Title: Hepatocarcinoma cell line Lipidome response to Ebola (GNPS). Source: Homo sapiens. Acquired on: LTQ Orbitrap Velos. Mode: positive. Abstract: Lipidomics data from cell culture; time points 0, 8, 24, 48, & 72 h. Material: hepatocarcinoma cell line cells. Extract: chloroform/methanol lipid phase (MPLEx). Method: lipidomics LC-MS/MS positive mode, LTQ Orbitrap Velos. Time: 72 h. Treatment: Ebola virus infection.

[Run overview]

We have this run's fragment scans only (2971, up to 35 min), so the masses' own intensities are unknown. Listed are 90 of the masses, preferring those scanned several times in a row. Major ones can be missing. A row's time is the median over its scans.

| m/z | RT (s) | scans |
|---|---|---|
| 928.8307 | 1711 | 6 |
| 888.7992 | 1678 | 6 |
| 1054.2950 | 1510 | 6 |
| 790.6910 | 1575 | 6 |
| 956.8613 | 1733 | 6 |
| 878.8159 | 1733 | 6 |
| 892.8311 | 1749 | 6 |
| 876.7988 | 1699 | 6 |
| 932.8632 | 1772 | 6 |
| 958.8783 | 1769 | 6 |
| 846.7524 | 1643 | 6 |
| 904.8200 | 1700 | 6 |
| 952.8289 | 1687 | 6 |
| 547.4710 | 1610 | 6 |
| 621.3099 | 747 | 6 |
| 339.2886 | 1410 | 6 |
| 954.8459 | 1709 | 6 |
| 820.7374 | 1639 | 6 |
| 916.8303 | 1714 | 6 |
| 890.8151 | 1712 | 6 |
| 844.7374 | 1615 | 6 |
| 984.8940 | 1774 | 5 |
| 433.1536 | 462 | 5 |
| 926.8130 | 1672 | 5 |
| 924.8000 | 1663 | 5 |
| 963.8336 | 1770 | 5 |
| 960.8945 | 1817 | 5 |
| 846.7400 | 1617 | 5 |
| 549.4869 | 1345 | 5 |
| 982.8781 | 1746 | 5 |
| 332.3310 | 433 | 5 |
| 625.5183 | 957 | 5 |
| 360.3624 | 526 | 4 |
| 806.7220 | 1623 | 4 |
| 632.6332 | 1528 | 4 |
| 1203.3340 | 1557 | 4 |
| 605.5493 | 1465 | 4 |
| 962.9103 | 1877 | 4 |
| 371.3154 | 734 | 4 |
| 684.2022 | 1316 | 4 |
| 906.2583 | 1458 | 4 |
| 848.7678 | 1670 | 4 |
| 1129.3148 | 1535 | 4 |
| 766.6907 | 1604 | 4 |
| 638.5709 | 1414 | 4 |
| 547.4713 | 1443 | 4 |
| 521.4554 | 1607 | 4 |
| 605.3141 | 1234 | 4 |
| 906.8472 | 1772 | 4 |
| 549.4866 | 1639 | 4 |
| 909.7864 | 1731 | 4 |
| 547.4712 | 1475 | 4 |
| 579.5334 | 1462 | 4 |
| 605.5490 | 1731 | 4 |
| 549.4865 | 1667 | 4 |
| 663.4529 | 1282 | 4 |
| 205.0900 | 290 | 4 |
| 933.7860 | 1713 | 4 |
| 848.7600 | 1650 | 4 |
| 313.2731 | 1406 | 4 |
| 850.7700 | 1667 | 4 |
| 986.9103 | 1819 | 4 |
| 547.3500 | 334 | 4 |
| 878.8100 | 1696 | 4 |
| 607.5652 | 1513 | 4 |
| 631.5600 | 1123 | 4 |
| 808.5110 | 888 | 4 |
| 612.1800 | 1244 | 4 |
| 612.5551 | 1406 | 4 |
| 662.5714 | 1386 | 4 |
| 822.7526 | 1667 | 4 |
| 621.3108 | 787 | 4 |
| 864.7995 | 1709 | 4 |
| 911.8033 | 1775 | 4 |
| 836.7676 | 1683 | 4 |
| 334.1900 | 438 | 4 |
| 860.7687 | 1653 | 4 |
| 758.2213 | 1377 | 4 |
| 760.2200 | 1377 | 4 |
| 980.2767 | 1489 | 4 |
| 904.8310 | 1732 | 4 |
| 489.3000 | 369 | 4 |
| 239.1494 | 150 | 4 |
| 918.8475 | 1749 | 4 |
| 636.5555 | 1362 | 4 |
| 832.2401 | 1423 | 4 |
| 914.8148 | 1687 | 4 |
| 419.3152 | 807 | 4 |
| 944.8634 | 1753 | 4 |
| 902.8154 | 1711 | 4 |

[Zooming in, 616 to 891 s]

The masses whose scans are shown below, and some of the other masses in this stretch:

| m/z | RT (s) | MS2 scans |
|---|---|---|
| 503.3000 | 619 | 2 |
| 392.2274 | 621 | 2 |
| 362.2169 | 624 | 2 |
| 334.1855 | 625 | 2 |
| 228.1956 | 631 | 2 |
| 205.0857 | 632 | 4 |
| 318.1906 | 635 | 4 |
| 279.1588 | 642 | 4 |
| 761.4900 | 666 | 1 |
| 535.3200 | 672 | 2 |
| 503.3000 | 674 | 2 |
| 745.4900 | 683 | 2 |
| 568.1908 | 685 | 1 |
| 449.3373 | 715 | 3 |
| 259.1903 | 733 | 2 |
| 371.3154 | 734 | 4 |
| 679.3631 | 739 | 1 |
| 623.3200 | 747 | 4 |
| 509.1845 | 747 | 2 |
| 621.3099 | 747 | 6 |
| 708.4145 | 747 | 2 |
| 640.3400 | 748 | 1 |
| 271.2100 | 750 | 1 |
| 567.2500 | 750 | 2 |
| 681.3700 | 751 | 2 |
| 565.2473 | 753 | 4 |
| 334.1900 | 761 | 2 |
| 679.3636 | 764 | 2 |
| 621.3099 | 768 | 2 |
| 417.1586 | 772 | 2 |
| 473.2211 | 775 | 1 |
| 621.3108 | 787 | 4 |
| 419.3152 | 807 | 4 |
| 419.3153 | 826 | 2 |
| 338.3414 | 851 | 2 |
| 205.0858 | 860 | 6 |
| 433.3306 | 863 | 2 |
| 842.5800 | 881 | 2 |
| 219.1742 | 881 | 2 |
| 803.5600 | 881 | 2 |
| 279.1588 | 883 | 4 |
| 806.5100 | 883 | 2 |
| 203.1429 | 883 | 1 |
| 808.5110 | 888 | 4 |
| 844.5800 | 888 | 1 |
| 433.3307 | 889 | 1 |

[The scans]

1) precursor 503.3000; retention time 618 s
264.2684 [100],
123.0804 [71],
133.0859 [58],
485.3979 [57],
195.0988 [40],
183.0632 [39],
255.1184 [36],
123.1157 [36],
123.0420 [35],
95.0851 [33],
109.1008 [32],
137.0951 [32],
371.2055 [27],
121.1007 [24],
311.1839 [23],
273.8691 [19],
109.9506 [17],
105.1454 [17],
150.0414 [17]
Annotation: Best ion formula, uncertain: C29H43O7+.

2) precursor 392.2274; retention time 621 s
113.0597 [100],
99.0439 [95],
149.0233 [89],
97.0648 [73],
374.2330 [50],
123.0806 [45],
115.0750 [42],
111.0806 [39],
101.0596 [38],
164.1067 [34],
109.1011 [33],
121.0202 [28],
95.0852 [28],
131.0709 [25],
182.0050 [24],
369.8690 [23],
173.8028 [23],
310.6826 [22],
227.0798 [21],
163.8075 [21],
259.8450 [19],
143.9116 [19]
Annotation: Small ions: 131.0709 C6H11O3+, 123.0806 C8H11O+, 113.0597 C6H9O2+, 111.0806 C7H11O+, 109.1011 C8H13+, 101.0596 C5H9O2+, 99.0439 C5H7O2+, 97.0648 C6H9O+, 95.0852 C7H11+.

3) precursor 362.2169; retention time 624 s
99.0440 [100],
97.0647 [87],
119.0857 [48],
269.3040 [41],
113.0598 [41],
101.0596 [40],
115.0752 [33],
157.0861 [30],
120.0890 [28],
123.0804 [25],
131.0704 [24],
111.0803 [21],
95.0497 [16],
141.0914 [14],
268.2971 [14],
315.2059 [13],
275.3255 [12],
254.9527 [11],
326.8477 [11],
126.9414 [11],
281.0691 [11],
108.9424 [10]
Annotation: Likely formula C17H28O7 ([M+NH4]+, ion C17H32NO7+).
Assigned peaks:
m/z 95.0497 C6H7O+
m/z 97.0647 C6H9O+
m/z 99.0440 C5H7O2+
m/z 101.0596 C5H9O2+
m/z 111.0803 C7H11O+
m/z 113.0598 C6H9O2+
m/z 115.0752 C6H11O2+
m/z 119.0857 C9H11+
m/z 123.0804 C8H11O+
m/z 131.0704 C6H11O3+
m/z 141.0914 C8H13O2+
m/z 157.0861 C8H13O3+

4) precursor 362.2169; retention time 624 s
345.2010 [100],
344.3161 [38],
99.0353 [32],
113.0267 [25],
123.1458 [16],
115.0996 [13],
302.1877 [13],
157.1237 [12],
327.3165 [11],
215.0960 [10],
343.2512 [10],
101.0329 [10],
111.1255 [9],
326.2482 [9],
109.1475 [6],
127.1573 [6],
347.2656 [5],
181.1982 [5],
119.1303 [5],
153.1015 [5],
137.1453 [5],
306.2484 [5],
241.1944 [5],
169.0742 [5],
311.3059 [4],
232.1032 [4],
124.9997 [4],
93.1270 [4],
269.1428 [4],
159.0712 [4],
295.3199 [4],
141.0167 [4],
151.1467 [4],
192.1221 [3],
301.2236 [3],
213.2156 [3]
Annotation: Composition C17H32NO7+; not identified further. A better scan would help confirm this. Some main peaks are unassigned, so the spectrum may be mixed.

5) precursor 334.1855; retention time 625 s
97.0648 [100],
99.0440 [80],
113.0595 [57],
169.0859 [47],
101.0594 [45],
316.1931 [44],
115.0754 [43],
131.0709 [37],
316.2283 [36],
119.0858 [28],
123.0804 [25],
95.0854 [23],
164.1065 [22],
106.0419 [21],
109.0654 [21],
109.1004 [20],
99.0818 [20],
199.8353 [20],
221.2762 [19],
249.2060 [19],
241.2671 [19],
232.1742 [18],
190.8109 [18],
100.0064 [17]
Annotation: Composition C15H28NO7+; not identified further. A better scan would help confirm this.
Assigned peaks:
m/z 95.0854 C7H11+
m/z 97.0648 C6H9O+
m/z 99.0440 C5H7O2+
m/z 101.0594 C5H9O2+
m/z 106.0419 C7H6O+•
m/z 109.0654 C7H9O+
m/z 109.1004 C8H13+
m/z 113.0595 C6H9O2+
m/z 115.0754 C6H11O2+
m/z 119.0858 C9H11+
m/z 123.0804 C8H11O+
m/z 131.0709 C6H11O3+
m/z 164.1065 C10H14NO+
m/z 169.0859 C9H13O3+ loss of C6H15NO4

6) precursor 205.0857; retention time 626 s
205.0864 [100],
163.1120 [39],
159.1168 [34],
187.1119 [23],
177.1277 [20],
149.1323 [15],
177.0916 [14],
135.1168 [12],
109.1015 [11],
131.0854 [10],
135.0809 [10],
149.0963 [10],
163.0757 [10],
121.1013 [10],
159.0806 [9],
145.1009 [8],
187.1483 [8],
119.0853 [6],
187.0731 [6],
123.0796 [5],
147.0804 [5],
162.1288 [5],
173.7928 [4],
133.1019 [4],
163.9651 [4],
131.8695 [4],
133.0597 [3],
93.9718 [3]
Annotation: Best ion formula, uncertain: C12H13O3+. A better scan would help confirm this.

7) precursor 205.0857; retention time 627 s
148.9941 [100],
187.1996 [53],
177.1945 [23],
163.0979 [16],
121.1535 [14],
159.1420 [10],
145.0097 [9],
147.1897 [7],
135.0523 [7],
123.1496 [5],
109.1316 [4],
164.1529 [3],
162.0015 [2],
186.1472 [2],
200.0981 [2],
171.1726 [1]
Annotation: Best ion formula, uncertain: C12H13O3+. A better scan would help confirm this. Some main peaks are unassigned, so the spectrum may be mixed.

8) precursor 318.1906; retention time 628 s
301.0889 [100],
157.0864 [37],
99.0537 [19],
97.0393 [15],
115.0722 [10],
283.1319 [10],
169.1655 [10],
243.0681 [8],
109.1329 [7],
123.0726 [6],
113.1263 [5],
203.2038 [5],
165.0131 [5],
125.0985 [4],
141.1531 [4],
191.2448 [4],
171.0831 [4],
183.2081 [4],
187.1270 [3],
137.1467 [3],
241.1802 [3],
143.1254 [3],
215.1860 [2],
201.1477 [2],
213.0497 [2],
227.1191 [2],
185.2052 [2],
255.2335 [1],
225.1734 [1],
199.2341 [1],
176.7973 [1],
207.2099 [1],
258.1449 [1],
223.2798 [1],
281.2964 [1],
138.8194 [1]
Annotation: Composition C15H28NO6+; not identified further. A better scan would help confirm this. Some main peaks are unassigned, so the spectrum may be mixed.

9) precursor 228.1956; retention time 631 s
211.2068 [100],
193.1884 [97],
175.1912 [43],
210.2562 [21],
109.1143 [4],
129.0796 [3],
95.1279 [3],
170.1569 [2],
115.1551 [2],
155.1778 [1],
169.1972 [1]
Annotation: Composition C13H26NO2+; not identified further. A better scan would help confirm this. Some main peaks are unassigned, so the spectrum may be mixed.

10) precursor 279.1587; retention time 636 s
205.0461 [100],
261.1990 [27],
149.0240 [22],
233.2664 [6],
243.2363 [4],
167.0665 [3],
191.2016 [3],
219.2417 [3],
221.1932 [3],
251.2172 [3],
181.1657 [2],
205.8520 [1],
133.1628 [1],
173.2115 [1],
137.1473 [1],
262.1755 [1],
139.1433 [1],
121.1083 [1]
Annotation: Composition C16H23O4+; not identified further. A better scan would help confirm this. Some main peaks are unassigned, so the spectrum may be mixed.

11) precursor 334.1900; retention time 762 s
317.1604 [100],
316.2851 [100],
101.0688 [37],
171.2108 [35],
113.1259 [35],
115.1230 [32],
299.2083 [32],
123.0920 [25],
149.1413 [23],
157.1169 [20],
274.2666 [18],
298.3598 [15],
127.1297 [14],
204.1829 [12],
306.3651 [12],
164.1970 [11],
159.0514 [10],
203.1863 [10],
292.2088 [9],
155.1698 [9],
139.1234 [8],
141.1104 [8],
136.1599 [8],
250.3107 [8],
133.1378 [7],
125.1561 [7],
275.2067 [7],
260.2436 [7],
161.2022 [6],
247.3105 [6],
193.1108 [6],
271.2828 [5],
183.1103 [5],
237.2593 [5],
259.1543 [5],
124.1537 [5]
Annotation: Small ions: 171.2108 C12H27+, 139.1234 C8H15N2+, 123.0920 C7H11N2+, 115.1230 C6H15N2+.

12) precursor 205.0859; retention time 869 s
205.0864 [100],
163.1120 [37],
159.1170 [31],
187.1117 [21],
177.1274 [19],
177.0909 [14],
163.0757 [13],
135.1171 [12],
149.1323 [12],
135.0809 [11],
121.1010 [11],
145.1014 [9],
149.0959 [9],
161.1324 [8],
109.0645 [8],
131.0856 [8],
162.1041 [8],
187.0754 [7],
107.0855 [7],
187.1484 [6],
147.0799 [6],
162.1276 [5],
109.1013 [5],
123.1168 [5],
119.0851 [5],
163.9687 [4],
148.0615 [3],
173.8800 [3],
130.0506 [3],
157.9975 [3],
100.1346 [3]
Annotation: Best ion formula, uncertain: C12H13O3+. A better scan would help confirm this.

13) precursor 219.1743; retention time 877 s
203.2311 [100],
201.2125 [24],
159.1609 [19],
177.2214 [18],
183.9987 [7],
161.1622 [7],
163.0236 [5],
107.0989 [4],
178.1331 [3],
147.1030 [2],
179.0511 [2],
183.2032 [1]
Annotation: Best ion formula, uncertain: C15H23O+. A better scan would help confirm this. Some main peaks are unassigned, so the spectrum may be mixed.

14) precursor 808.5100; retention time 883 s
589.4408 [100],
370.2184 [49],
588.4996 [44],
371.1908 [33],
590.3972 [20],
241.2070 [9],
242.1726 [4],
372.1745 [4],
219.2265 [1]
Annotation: Best ion formula, uncertain: C44H75NO10P+. A better scan would help confirm this.

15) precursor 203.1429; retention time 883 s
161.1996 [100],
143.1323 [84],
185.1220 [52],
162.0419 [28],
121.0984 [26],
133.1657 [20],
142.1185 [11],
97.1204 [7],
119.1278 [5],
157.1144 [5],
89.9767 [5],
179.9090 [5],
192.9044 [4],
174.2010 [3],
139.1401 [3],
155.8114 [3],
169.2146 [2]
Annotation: Best ion formula, uncertain: C14H19O+. A better scan would help confirm this. Some main peaks are unassigned, so the spectrum may be mixed.

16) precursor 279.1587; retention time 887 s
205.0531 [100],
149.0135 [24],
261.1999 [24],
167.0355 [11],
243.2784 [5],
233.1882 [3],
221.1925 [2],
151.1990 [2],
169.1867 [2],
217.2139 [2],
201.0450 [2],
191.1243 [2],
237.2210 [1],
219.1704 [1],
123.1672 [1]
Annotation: Composition C16H23O4+; not identified further. A better scan would help confirm this. Some main peaks are unassigned, so the spectrum may be mixed.

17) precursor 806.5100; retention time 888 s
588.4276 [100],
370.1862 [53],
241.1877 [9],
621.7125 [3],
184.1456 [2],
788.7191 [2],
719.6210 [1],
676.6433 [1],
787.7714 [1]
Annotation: Best ion formula, uncertain: C48H69N3NaO6+. A better scan would help confirm this.
Candidates for C48H69N3O6 [M+Na]+, with the chance of each:
Irganox 3114, CC(C)(C)c1cc(Cn2c(=O)n(Cc3cc(C(C)(C)C)c(O)c(C(C)(C)C)c3)c(=O)n(Cc3cc(C(C)(C)C)c(O)c(C(C)(C)C)c3)c2=O)cc(C(C)(C)C)c1O 28%
other 72%
Assigned peaks:
m/z 370.1862 C19H27N2NaO4+•

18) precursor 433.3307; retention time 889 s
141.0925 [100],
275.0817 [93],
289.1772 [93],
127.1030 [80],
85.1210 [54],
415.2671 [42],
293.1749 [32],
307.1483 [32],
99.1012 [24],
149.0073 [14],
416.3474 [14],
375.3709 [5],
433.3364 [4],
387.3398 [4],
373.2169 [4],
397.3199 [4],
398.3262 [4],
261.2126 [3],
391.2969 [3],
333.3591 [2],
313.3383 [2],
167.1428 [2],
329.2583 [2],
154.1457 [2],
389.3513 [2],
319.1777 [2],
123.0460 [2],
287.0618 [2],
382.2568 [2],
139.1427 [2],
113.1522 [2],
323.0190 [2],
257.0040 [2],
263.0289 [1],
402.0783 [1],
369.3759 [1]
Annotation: Best ion formula, uncertain: C27H45O4+. A better scan would help confirm this. Some main peaks are unassigned, so the spectrum may be mixed.

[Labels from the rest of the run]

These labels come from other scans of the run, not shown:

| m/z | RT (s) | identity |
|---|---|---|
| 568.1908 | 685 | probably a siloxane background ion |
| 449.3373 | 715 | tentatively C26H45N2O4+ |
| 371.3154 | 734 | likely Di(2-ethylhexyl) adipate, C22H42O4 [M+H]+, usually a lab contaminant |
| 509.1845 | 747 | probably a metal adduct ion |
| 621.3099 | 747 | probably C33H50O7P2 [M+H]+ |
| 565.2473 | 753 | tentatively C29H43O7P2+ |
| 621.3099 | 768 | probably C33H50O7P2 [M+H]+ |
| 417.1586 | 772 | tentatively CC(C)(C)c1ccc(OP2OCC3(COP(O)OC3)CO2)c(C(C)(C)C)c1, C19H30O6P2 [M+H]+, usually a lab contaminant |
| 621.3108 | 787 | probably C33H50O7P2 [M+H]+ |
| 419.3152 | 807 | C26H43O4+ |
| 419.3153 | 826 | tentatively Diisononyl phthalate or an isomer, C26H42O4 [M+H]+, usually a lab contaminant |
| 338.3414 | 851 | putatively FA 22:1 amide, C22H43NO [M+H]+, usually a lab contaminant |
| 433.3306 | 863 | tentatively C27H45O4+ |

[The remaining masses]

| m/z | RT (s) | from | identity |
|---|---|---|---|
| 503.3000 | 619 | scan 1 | tentatively C29H43O7+ |
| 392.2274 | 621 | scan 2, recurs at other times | no label (perhaps background, or a peak's tail) |
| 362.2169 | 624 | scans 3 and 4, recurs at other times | probably C17H28O7 [M+NH4]+ (perhaps background, or a peak's tail) |
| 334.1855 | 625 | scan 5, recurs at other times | probably C15H28NO7+ (perhaps background, or a peak's tail) |
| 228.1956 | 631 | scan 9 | probably C13H26NO2+ (the spectrum may be mixed) |
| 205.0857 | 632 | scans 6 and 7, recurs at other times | tentatively C12H13O3+ (perhaps background, or a peak's tail) |
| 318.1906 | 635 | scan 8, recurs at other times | probably C15H28NO6+ (the spectrum may be mixed) (perhaps background, or a peak's tail) |
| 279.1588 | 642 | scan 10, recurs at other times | probably C16H23O4+ (the spectrum may be mixed) (perhaps background, or a peak's tail) |
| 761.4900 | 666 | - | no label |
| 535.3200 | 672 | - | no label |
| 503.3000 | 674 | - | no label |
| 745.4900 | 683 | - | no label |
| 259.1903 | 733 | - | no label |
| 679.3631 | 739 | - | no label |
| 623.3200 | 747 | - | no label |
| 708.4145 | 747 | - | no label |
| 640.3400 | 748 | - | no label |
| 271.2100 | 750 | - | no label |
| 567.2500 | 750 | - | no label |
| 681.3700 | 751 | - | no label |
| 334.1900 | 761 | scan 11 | no label |
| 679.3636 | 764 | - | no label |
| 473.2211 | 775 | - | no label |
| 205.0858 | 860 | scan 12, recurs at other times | tentatively C12H13O3+ (perhaps background, or a peak's tail) |
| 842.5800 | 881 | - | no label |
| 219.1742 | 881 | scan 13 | tentatively C15H23O+ (the spectrum may be mixed) |
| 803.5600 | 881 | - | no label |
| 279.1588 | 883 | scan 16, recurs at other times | probably C16H23O4+ (the spectrum may be mixed) (perhaps background, or a peak's tail) |
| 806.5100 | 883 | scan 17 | tentatively C48H69N3NaO6+ |
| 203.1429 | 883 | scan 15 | tentatively C14H19O+ (the spectrum may be mixed) |
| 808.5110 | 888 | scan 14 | tentatively C44H75NO10P+ |
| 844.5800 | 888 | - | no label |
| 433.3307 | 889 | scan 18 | tentatively C27H45O4+ (the spectrum may be mixed) |